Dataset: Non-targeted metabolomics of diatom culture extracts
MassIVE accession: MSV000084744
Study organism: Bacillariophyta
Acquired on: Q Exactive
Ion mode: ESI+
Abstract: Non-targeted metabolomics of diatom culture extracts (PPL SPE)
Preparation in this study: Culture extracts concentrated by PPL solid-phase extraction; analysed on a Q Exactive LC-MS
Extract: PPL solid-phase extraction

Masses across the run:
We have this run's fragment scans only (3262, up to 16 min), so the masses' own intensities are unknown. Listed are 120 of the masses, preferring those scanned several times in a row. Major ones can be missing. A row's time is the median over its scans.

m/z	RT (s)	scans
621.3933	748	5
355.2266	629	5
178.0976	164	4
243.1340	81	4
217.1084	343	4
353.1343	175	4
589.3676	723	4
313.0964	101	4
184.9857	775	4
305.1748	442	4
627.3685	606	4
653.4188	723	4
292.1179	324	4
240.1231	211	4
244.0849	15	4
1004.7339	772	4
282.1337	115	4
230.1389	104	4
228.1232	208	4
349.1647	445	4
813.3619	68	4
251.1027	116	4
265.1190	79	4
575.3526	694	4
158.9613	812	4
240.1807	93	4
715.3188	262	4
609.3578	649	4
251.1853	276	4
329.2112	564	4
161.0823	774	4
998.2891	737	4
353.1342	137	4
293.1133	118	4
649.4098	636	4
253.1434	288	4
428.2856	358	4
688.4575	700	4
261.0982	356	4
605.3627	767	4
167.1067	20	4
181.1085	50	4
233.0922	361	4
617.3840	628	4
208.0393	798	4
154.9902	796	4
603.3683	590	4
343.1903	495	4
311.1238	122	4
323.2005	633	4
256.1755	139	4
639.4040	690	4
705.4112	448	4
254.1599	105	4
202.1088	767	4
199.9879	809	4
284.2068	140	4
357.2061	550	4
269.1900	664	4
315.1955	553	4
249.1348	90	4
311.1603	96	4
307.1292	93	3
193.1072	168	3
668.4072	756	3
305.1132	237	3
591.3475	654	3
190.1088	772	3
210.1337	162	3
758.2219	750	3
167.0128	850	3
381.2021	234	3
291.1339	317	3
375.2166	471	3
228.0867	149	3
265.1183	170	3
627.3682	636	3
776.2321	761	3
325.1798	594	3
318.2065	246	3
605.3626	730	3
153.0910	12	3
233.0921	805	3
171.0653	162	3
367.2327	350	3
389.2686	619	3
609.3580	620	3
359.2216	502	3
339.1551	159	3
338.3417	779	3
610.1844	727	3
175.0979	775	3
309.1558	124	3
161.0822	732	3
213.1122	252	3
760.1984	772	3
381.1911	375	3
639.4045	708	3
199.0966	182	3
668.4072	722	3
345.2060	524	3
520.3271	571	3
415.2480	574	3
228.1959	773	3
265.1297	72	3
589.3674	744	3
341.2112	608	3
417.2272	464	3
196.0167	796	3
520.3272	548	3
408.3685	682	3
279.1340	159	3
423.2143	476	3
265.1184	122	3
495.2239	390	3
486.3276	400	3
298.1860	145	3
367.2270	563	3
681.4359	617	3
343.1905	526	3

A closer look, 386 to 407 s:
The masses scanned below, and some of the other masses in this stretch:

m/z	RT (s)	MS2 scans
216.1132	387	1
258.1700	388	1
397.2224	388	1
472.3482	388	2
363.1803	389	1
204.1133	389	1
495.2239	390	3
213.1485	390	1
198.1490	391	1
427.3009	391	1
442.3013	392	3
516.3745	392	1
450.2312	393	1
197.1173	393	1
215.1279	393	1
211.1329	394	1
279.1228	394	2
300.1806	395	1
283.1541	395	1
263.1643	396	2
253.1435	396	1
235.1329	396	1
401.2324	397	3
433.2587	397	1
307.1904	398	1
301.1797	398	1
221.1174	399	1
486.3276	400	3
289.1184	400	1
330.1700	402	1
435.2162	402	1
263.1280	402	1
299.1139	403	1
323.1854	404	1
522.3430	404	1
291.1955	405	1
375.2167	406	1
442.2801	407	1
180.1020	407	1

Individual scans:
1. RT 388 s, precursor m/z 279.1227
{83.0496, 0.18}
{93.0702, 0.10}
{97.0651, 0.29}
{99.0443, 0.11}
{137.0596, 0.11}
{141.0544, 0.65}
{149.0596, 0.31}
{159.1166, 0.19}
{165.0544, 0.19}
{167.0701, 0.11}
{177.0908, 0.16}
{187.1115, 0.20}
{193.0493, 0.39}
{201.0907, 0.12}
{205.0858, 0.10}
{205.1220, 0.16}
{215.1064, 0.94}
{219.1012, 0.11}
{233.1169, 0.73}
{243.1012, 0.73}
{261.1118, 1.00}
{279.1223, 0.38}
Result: Composition C15H19O5+; not identified further. Estimated probability 1.00.
Fragment ions: 83.0496 C5H7O+; 93.0702 C7H9+; 97.0651 C6H9O+; 99.0443 C5H7O2+; 137.0596 C8H9O2+; 141.0544 C7H9O3+; 149.0596 C9H9O2+; 159.1166 C12H15+; 165.0544 C9H9O3+; 167.0701 C9H11O3+; 177.0908 C11H13O2+; 187.1115 C13H15O+ (loss of C2H4O4); 193.0493 C10H9O4+ (loss of C5H10O); 201.0907 C13H13O2+ (loss of C2H6O3); 205.0858 C12H13O3+ (loss of C3H6O2); 205.1220 C13H17O2+ (loss of C2H2O3); 215.1064 C14H15O2+ (loss of CH2O2 + H2O); 219.1012 C13H15O3+ (loss of C2H4O2); 233.1169 C14H17O3+ (loss of CH2O2); 243.1012 C15H15O3+ (loss of 2 H2O); 261.1118 C15H17O4+ (loss of H2O); 279.1223 C15H19O5+ precursor

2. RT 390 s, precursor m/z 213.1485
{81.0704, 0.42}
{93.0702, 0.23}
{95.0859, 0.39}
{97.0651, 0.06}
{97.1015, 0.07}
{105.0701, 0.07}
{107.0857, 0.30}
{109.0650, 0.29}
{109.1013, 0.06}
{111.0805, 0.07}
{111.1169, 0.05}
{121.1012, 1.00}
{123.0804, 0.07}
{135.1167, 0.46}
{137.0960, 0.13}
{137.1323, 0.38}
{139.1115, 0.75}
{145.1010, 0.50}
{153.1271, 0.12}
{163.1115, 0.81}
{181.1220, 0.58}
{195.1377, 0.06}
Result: C12H21O3+; most likely C12H20O3 as [M+H]+. No structure assigned. Estimated probability 0.87.
Fragment ions: 81.0704 C6H9+; 93.0702 C7H9+; 95.0859 C7H11+; 97.0651 C6H9O+; 97.1015 C7H13+; 105.0701 C8H9+; 107.0857 C8H11+; 109.0650 C7H9O+; 109.1013 C8H13+; 111.0805 C7H11O+; 111.1169 C8H15+; 135.1167 C10H15+ (loss of C2H6O3); 137.0960 C9H13O+ (loss of C3H8O2); 137.1323 C10H17+ (loss of C2H4O3); 139.1115 C9H15O+ (loss of C3H6O2); 153.1271 C10H17O+ (loss of C2H4O2); 163.1115 C11H15O+; 181.1220 C11H17O2+ (loss of CH4O); 195.1377 C12H19O2+ (loss of H2O)

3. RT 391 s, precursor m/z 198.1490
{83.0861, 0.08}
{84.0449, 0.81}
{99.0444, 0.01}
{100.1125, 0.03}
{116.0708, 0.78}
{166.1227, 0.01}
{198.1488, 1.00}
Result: Composition C11H20NO2+; not identified further. Estimated probability 1.00.
Fragment ions: 83.0861 C6H11+; 84.0449 C4H6NO+; 116.0708 C5H10NO2+ (loss of C6H10); 198.1488 C11H20NO2+ precursor

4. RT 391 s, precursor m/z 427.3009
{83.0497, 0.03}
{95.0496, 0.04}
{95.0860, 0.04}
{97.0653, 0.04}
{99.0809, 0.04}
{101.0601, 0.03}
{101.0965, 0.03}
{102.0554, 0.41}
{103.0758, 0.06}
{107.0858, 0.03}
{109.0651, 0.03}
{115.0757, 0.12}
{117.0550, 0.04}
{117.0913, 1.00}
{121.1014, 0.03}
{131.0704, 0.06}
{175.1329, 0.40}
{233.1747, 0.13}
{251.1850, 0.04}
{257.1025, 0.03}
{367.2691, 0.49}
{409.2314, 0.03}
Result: Formula candidates: C19H43N2O8+, score 0.10. By mass alone: 131.0704 C6H11O3+, 117.0913 C6H13O2+, 115.0757 C6H11O2+, 103.0758 C5H11O2+, 102.0554 C4H8NO2+.

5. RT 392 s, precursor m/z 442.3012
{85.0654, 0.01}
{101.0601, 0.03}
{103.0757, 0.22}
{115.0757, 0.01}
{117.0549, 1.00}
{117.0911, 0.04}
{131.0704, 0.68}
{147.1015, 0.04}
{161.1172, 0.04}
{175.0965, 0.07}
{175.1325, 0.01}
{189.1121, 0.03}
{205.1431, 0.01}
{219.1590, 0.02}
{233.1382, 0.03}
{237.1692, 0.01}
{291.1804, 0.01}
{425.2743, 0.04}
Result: C20H44NO9+; most likely C20H40O9 as [M+NH4]+. No structure assigned. Estimated probability 0.95.
Fragment ions: 103.0757 C5H11O2+; 117.0549 C5H9O3+; 117.0911 C6H13O2+; 131.0704 C6H11O3+; 161.1172 C8H17O3+; 175.0965 C8H15O4+

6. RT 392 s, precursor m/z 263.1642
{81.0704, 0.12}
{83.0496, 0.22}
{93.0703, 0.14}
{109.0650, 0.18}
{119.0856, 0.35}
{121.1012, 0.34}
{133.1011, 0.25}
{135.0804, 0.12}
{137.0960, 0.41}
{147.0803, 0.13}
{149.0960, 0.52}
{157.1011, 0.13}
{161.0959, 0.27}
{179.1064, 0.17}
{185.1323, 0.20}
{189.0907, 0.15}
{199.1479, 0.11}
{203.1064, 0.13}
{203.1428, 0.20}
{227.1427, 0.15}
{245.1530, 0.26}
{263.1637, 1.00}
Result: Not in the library, but it fragments like Rupestonic acid (C=C(C(=O)O)C1CCC(C)C2CC(=O)C(C)=C2C1) offset by +14.0157 = +CH2. Likely C16H22O3, observed as [M+H]+. The scaffold is a hypothesis.
Fragment ions: 81.0704 C6H9+; 83.0496 C5H7O+; 93.0703 C7H9+; 109.0650 C7H9O+; 119.0856 C9H11+; 137.0960 C9H13O+; 147.0803 C10H11O+; 157.1011 C12H13+; 161.0959 C11H13O+; 185.1323 C14H17+ (loss of C2H6O3); 189.0907 C12H13O2+ (loss of C4H10O); 199.1479 C15H19+ (loss of CH2O2 + H2O); 203.1064 C13H15O2+ (loss of C3H8O); 203.1428 C14H19O+ (loss of C2H4O2); 227.1427 C16H19O+ (loss of 2 H2O); 245.1530 C16H21O2+ (loss of H2O); 263.1637 C16H23O3+ precursor

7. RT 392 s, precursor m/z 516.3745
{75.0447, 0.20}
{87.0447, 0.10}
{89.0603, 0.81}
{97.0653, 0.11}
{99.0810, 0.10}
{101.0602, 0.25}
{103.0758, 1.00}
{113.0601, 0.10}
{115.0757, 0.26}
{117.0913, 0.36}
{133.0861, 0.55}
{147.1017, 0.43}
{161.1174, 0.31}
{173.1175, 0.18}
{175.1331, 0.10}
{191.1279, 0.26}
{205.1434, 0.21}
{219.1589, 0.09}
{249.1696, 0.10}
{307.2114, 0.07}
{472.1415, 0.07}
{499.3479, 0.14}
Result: C24H54NO10+; most likely C24H50O10 as [M+NH4]+. No structure assigned. Estimated probability 0.98. Class: Organooxygen compounds.
Fragment ions: 75.0447 C3H7O2+; 87.0447 C4H7O2+; 89.0603 C4H9O2+; 97.0653 C6H9O+; 99.0810 C6H11O+; 101.0602 C5H9O2+; 103.0758 C5H11O2+; 113.0601 C6H9O2+; 115.0757 C6H11O2+; 117.0913 C6H13O2+; 147.1017 C7H15O3+; 161.1174 C8H17O3+; 173.1175 C9H17O3+; 175.1331 C9H19O3+; 191.1279 C9H19O4+; 205.1434 C10H21O4+; 219.1589 C11H23O4+; 249.1696 C12H25O5+; 499.3479 C24H51O10+ (loss of NH3)

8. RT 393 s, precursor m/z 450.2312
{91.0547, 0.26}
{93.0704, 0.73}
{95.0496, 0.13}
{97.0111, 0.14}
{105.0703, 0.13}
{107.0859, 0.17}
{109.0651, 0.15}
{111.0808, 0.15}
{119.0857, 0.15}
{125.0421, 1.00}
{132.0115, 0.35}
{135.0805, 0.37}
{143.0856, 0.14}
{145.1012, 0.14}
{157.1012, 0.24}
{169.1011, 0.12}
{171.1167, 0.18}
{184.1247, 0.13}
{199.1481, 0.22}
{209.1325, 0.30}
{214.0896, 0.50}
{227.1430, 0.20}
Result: Formula candidates: C24H36NO5S+, score 0.86. Under C24H36NO5S+: fragment formulas: 227.1430 C16H19O+, 214.0896 C10H16NO2S+, 209.1325 C16H17+, 199.1481 C15H19+, 171.1167 C13H15+, 169.1011 C13H13+, 157.1012 C12H13+, 143.0856 C11H11+, 132.0115 C4H6NO2S+, 125.0421 C7H9S+, 119.0857 C9H11+, 111.0808 C7H11O+, 109.0651 C7H9O+, 107.0859 C8H11+, 105.0703 C8H9+, 97.0111 C5H5S+, 95.0496 C6H7O+, 93.0704 C7H9+, 91.0547 C7H7+.

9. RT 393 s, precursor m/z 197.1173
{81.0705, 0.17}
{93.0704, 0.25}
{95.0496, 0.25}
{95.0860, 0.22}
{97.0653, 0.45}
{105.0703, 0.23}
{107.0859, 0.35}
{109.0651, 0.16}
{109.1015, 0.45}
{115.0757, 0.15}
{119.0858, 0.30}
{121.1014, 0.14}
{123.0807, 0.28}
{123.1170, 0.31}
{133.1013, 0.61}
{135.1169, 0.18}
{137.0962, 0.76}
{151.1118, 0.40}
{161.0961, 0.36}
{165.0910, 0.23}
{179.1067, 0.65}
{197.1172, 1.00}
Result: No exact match. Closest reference: Methyl jasmonate, CCC=CCC1C(=O)CCC1CC(=O)OC ([M+H]+ 225.1485), shifted by -28.0313 (-C2H4). Likely C11H16O3, observed as [M+H]+. Treat the relationship as a lead only.
Fragment ions: 81.0705 C6H9+; 93.0704 C7H9+; 95.0496 C6H7O+; 95.0860 C7H11+; 97.0653 C6H9O+; 105.0703 C8H9+ (loss of C3H8O3); 107.0859 C8H11+ (loss of C3H6O3); 109.0651 C7H9O+ (loss of C4H8O2); 109.1015 C8H13+ (loss of C3H4O3); 119.0858 C9H11+ (loss of C2H6O3); 123.1170 C9H15+ (loss of C2H2O3); 137.0962 C9H13O+ (loss of C2H4O2); 151.1118 C10H15O+ (loss of CH2O2); 161.0961 C11H13O+ (loss of 2 H2O); 165.0910 C10H13O2+ (loss of CH4O); 179.1067 C11H15O2+ (loss of H2O); 197.1172 C11H17O3+ precursor

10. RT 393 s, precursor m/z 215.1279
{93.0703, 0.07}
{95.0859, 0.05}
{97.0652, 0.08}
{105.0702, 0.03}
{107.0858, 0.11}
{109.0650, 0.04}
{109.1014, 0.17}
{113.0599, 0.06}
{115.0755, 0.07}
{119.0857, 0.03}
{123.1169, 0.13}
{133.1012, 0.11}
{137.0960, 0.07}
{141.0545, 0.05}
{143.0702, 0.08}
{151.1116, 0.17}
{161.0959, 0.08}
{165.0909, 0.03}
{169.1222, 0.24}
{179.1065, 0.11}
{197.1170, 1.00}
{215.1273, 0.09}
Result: C11H19O4+; most likely C11H18O4 as [M+H]+. No structure assigned. Estimated probability 0.95.
Fragment ions: 93.0703 C7H9+; 95.0859 C7H11+; 97.0652 C6H9O+; 107.0858 C8H11+; 109.0650 C7H9O+; 109.1014 C8H13+; 113.0599 C6H9O2+; 115.0755 C6H11O2+; 123.1169 C9H15+ (loss of C2H4O4); 137.0960 C9H13O+ (loss of C2H6O3); 141.0545 C7H9O3+ (loss of C4H10O); 143.0702 C7H11O3+ (loss of C4H8O); 151.1116 C10H15O+ (loss of CH2O2 + H2O); 161.0959 C11H13O+ (loss of 3 H2O); 169.1222 C10H17O2+ (loss of CH2O2); 179.1065 C11H15O2+ (loss of 2 H2O); 197.1170 C11H17O3+ (loss of H2O); 215.1273 C11H19O4+ precursor

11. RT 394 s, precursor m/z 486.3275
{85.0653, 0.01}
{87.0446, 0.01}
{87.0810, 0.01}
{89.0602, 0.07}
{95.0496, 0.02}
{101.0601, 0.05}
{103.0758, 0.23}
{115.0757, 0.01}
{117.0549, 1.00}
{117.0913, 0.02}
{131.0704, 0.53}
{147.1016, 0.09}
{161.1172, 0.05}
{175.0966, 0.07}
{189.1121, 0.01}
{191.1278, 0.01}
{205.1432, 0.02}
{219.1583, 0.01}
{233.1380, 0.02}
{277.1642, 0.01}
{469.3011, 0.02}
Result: C22H48NO10+; most likely C22H44O10 as [M+NH4]+. No structure assigned. Estimated probability 0.99. Class: Carboxylic acids and derivatives.
Possible structures for C22H44O10 [M+NH4]+ (probability): COCCOCCOCCOCCOCCOCCOCCOCCC(=O)OC(C)(C)C, p=0.16; CCCCOCCOCCOCCOCCOCCOCCOCCOCCC(=O)OC, p=0.11; CCOC(=O)CCOCCOCCOCCOCCOCCOCCOCCOC(C)C, p=0.05; something else, p=0.68
Fragment ions: 89.0602 C4H9O2+; 101.0601 C5H9O2+; 103.0758 C5H11O2+; 117.0549 C5H9O3+; 131.0704 C6H11O3+; 147.1016 C7H15O3+; 161.1172 C8H17O3+; 175.0966 C8H15O4+

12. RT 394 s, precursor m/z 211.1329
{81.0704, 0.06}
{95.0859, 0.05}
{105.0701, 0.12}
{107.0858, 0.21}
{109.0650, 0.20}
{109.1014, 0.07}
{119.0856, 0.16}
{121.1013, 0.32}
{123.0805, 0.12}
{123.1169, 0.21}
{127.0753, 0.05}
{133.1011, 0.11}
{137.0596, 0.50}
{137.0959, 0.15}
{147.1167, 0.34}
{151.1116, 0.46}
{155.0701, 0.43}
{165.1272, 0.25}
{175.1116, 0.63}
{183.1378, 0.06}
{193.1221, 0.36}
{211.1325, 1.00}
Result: C12H19O3+; most likely C12H18O3 as [M+H]+. No structure assigned. Estimated probability 0.78.
Fragment ions: 81.0704 C6H9+; 95.0859 C7H11+; 105.0701 C8H9+; 107.0858 C8H11+; 109.0650 C7H9O+; 109.1014 C8H13+; 119.0856 C9H11+ (loss of C3H8O3); 123.1169 C9H15+ (loss of C3H4O3); 127.0753 C7H11O2+ (loss of C5H8O); 137.0596 C8H9O2+ (loss of C4H10O); 137.0959 C9H13O+ (loss of C3H6O2); 147.1167 C11H15+ (loss of CH2O2 + H2O); 151.1116 C10H15O+ (loss of C2H4O2); 155.0701 C8H11O3+ (loss of C4H8); 165.1272 C11H17O+ (loss of CH2O2); 175.1116 C12H15O+ (loss of 2 H2O); 183.1378 C11H19O2+ (loss of CO); 193.1221 C12H17O2+ (loss of H2O); 211.1325 C12H19O3+ precursor

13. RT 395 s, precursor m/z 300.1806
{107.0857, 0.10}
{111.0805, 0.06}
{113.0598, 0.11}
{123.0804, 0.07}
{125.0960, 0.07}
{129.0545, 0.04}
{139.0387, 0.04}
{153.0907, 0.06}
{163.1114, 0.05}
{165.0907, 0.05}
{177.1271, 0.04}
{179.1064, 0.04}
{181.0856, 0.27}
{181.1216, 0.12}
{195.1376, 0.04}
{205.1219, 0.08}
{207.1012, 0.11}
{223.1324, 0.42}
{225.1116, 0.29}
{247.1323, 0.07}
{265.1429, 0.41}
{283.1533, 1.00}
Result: C15H26NO5+; most likely C15H22O5 as [M+NH4]+. No structure assigned. Estimated probability 0.99.
Fragment ions: 107.0857 C8H11+; 111.0805 C7H11O+; 113.0598 C6H9O2+; 125.0960 C8H13O+; 129.0545 C6H9O3+; 139.0387 C7H7O3+; 153.0907 C9H13O2+; 163.1114 C11H15O+; 165.0907 C10H13O2+; 177.1271 C12H17O+; 181.0856 C10H13O3+; 181.1216 C11H17O2+; 205.1219 C13H17O2+; 207.1012 C12H15O3+; 223.1324 C13H19O3+ (loss of C2H7NO2); 225.1116 C12H17O4+ (loss of C3H9NO); 247.1323 C15H19O3+ (loss of 2 H2O + NH3); 265.1429 C15H21O4+ (loss of H2O + NH3)

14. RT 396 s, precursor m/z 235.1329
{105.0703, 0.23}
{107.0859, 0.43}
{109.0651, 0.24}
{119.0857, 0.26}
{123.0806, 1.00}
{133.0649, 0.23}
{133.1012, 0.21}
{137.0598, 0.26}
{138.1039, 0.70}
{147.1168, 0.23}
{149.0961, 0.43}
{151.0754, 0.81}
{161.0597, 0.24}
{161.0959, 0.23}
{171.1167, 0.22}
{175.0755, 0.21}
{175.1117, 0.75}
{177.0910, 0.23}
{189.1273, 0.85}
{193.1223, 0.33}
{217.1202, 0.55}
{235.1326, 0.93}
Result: Composition C14H19O3+; not identified further. Estimated probability 1.00.
Fragment ions: 105.0703 C8H9+; 107.0859 C8H11+; 109.0651 C7H9O+; 119.0857 C9H11+; 133.0649 C9H9O+; 137.0598 C8H9O2+ (loss of C6H10O); 147.1168 C11H15+ (loss of C3H4O3); 151.0754 C9H11O2+ (loss of C5H8O); 161.0597 C10H9O2+ (loss of C4H10O); 161.0959 C11H13O+ (loss of C3H6O2); 171.1167 C13H15+ (loss of CH2O2 + H2O); 175.0755 C11H11O2+ (loss of C3H8O); 175.1117 C12H15O+ (loss of C2H4O2); 177.0910 C11H13O2+ (loss of C3H6O); 189.1273 C13H17O+ (loss of CH2O2); 193.1223 C12H17O2+ (loss of C2H2O); 235.1326 C14H19O3+ precursor

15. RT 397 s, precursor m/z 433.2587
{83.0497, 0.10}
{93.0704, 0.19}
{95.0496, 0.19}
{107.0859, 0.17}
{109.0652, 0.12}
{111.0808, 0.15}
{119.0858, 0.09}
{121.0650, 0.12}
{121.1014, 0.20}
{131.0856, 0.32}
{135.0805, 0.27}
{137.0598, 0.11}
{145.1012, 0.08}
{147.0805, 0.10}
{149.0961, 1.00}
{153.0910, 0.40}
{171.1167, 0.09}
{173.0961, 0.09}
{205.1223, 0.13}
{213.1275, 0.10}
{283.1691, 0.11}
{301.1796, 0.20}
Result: Composition C25H37O6+; not identified further. Estimated probability 1.00.
Fragment ions: 83.0497 C5H7O+; 93.0704 C7H9+; 95.0496 C6H7O+; 107.0859 C8H11+; 109.0652 C7H9O+; 111.0808 C7H11O+; 119.0858 C9H11+; 121.0650 C8H9O+; 131.0856 C10H11+; 137.0598 C8H9O2+; 147.0805 C10H11O+; 153.0910 C9H13O2+; 171.1167 C13H15+; 173.0961 C12H13O+; 205.1223 C13H17O2+; 213.1275 C15H17O+; 283.1691 C19H23O2+; 301.1796 C19H25O3+

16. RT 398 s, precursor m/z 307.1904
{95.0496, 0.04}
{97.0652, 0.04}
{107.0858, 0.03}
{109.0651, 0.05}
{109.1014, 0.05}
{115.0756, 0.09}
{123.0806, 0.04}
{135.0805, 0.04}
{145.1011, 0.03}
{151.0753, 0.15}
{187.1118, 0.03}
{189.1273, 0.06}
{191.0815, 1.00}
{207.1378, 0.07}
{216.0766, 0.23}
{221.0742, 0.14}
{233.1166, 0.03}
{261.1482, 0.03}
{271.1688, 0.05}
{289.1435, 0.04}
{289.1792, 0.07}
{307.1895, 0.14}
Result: C18H27O4+; most likely C18H26O4 as [M+H]+. No structure assigned. Some main peaks are unassigned, so the spectrum may be mixed.

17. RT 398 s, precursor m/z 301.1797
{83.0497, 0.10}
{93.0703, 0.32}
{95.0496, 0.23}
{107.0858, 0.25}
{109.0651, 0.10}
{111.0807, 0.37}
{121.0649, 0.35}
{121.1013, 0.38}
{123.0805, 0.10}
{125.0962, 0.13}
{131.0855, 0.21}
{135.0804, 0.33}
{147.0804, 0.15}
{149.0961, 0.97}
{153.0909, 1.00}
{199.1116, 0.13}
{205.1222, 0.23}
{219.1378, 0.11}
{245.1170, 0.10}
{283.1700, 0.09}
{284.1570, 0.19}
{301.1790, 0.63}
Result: Composition C19H25O3+; not identified further. Estimated probability 1.00.
Fragment ions: 83.0497 C5H7O+; 93.0703 C7H9+; 95.0496 C6H7O+; 107.0858 C8H11+; 109.0651 C7H9O+; 111.0807 C7H11O+; 121.0649 C8H9O+; 125.0962 C8H13O+; 131.0855 C10H11+; 147.0804 C10H11O+; 153.0909 C9H13O2+; 199.1116 C14H15O+; 205.1222 C13H17O2+ (loss of C6H8O); 219.1378 C14H19O2+ (loss of C5H6O); 245.1170 C15H17O3+ (loss of C4H8); 283.1700 C19H23O2+ (loss of H2O); 301.1790 C19H25O3+ precursor

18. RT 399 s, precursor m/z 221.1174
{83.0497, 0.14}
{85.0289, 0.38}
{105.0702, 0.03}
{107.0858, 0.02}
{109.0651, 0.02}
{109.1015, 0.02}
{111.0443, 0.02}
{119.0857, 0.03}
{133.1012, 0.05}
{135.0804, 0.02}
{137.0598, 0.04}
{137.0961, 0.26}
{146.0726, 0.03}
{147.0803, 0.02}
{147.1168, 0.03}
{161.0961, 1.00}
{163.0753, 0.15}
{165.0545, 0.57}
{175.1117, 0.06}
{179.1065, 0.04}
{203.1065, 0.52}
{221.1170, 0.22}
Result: Composition C13H17O3+; not identified further. Estimated probability 1.00.
Fragment ions: 83.0497 C5H7O+; 85.0289 C4H5O2+; 137.0598 C8H9O2+ (loss of C5H8O); 137.0961 C9H13O+ (loss of C4H4O2); 161.0961 C11H13O+ (loss of C2H4O2); 163.0753 C10H11O2+ (loss of C3H6O); 165.0545 C9H9O3+ (loss of C4H8); 175.1117 C12H15O+ (loss of CH2O2); 179.1065 C11H15O2+ (loss of C2H2O); 203.1065 C13H15O2+ (loss of H2O); 221.1170 C13H17O3+ precursor

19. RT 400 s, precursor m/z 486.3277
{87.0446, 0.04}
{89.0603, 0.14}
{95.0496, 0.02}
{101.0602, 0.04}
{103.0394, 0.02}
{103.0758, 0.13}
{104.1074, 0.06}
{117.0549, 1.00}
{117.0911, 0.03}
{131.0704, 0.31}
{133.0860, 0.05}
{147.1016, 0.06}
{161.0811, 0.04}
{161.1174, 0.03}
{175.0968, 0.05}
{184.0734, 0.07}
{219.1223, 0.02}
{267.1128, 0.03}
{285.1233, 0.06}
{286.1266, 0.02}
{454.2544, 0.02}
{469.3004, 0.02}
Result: C22H48NO10+; most likely C22H44O10 as [M+NH4]+. No structure assigned. Estimated probability 0.98. Class: Carboxylic acids and derivatives.
Possible structures for C22H44O10 [M+NH4]+ (probability): COCCOCCOCCOCCOCCOCCOCCOCCC(=O)OC(C)(C)C, p=0.16; CCCCOCCOCCOCCOCCOCCOCCOCCOCCC(=O)OC, p=0.11; CCOC(=O)CCOCCOCCOCCOCCOCCOCCOCCOC(C)C, p=0.05; something else, p=0.68
Fragment ions: 87.0446 C4H7O2+; 89.0603 C4H9O2+; 101.0602 C5H9O2+; 103.0758 C5H11O2+; 117.0549 C5H9O3+; 131.0704 C6H11O3+; 147.1016 C7H15O3+; 175.0968 C8H15O4+

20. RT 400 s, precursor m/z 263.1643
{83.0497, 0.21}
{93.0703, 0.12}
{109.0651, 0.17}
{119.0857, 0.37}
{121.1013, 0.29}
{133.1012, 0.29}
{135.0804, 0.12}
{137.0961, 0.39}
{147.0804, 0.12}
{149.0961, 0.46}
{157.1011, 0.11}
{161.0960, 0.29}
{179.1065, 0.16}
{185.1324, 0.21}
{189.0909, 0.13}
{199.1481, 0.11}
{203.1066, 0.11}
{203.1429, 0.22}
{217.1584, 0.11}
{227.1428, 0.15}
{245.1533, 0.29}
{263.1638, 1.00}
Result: Composition C16H23O3+; not identified further. Estimated probability 1.00.
Fragment ions: 83.0497 C5H7O+; 93.0703 C7H9+; 109.0651 C7H9O+; 119.0857 C9H11+; 137.0961 C9H13O+; 147.0804 C10H11O+; 157.1011 C12H13+; 161.0960 C11H13O+; 179.1065 C11H15O2+ (loss of C5H8O); 185.1324 C14H17+ (loss of C2H6O3); 189.0909 C12H13O2+ (loss of C4H10O); 199.1481 C15H19+ (loss of CH2O2 + H2O); 203.1066 C13H15O2+ (loss of C3H8O); 203.1429 C14H19O+ (loss of C2H4O2); 217.1584 C15H21O+ (loss of CH2O2); 227.1428 C16H19O+ (loss of 2 H2O); 245.1533 C16H21O2+ (loss of H2O); 263.1638 C16H23O3+ precursor

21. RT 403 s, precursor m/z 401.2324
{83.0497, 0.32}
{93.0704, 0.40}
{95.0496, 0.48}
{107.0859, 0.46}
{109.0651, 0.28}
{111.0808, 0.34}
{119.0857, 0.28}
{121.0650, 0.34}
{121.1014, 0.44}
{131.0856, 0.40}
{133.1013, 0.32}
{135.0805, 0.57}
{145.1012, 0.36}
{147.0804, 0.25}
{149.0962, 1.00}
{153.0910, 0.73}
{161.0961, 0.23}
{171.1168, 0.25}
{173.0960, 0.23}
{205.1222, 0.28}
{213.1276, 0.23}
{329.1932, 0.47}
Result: Composition C24H33O5+; not identified further. Estimated probability 1.00.
Fragment ions: 83.0497 C5H7O+; 93.0704 C7H9+; 95.0496 C6H7O+; 107.0859 C8H11+; 109.0651 C7H9O+; 111.0808 C7H11O+; 119.0857 C9H11+; 121.0650 C8H9O+; 131.0856 C10H11+; 147.0804 C10H11O+; 153.0910 C9H13O2+; 161.0961 C11H13O+; 171.1168 C13H15+; 173.0960 C12H13O+; 205.1222 C13H17O2+; 213.1276 C15H17O+

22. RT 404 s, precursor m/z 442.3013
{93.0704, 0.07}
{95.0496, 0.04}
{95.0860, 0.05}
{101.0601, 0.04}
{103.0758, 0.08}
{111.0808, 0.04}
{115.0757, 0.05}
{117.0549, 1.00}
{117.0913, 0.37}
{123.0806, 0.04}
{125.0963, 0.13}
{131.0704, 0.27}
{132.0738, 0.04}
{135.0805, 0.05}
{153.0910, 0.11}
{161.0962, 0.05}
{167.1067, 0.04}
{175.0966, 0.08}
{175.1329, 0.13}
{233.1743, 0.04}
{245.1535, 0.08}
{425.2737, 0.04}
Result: C20H44NO9+; most likely C20H40O9 as [M+NH4]+. No structure assigned. Estimated probability 0.94.
Fragment ions: 93.0704 C7H9+; 95.0860 C7H11+; 103.0758 C5H11O2+; 111.0808 C7H11O+; 115.0757 C6H11O2+; 117.0549 C5H9O3+; 117.0913 C6H13O2+; 125.0963 C8H13O+; 131.0704 C6H11O3+; 153.0910 C9H13O2+; 161.0962 C11H13O+; 175.0966 C8H15O4+; 175.1329 C9H19O3+

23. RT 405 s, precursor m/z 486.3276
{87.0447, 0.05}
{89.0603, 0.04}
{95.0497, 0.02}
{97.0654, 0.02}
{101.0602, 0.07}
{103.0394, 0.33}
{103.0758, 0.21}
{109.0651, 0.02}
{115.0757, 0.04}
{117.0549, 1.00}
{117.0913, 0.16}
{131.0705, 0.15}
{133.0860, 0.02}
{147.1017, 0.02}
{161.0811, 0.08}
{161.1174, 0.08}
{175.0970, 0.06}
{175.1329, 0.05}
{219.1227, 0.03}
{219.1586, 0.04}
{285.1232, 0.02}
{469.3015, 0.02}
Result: C22H48NO10+; most likely C22H44O10 as [M+NH4]+. No structure assigned. Estimated probability 0.95. Class: Carboxylic acids and derivatives.
Fragment ions: 87.0447 C4H7O2+; 101.0602 C5H9O2+; 103.0394 C4H7O3+; 103.0758 C5H11O2+; 117.0549 C5H9O3+; 117.0913 C6H13O2+; 131.0705 C6H11O3+; 161.0811 C7H13O4+; 161.1174 C8H17O3+; 175.0970 C8H15O4+; 175.1329 C9H19O3+

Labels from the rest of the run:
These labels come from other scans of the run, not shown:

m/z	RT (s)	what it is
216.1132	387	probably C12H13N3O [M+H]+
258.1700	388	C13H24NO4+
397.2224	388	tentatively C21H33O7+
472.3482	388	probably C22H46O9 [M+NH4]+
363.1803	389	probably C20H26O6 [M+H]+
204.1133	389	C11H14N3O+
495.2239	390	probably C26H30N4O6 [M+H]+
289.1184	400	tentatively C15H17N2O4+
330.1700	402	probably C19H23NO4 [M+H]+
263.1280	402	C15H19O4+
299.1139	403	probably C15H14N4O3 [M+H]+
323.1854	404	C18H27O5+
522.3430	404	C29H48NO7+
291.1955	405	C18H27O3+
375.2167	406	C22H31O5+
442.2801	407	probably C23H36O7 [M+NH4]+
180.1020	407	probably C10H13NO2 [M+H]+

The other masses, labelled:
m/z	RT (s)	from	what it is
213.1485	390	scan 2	probably C12H20O3 [M+H]+
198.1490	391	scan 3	C11H20NO2+
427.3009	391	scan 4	no label
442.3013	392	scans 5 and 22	probably C20H40O9 [M+NH4]+
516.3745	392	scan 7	probably C24H50O10 [M+NH4]+
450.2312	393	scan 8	no label
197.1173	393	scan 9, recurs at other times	probably C11H16O3 [M+H]+ (perhaps background, or a peak's tail)
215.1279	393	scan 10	probably C11H18O4 [M+H]+
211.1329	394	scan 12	probably C12H18O3 [M+H]+
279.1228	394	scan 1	C15H19O5+
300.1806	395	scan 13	probably C15H22O5 [M+NH4]+
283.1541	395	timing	probably [M+H]+ of the molecule that gives 300.1806 (C15H22O5)
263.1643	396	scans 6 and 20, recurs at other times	probably C16H22O3 [M+H]+ (perhaps background, or a peak's tail)
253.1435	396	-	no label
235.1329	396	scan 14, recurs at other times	C14H19O3+ (perhaps background, or a peak's tail)
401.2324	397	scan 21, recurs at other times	C24H33O5+ (perhaps background, or a peak's tail)
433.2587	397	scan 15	C25H37O6+
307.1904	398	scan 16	probably C18H26O4 [M+H]+ (the spectrum may be mixed)
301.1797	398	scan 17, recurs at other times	C19H25O3+ (perhaps background, or a peak's tail)
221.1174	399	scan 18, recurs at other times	C13H17O3+ (perhaps background, or a peak's tail)
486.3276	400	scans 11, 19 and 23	probably C22H44O10 [M+NH4]+
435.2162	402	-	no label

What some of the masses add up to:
- At 395 s, 2 masses probably come from one molecule, C15H22O5: 300.1806 [M+NH4]+ and 283.1541 [M+H]+.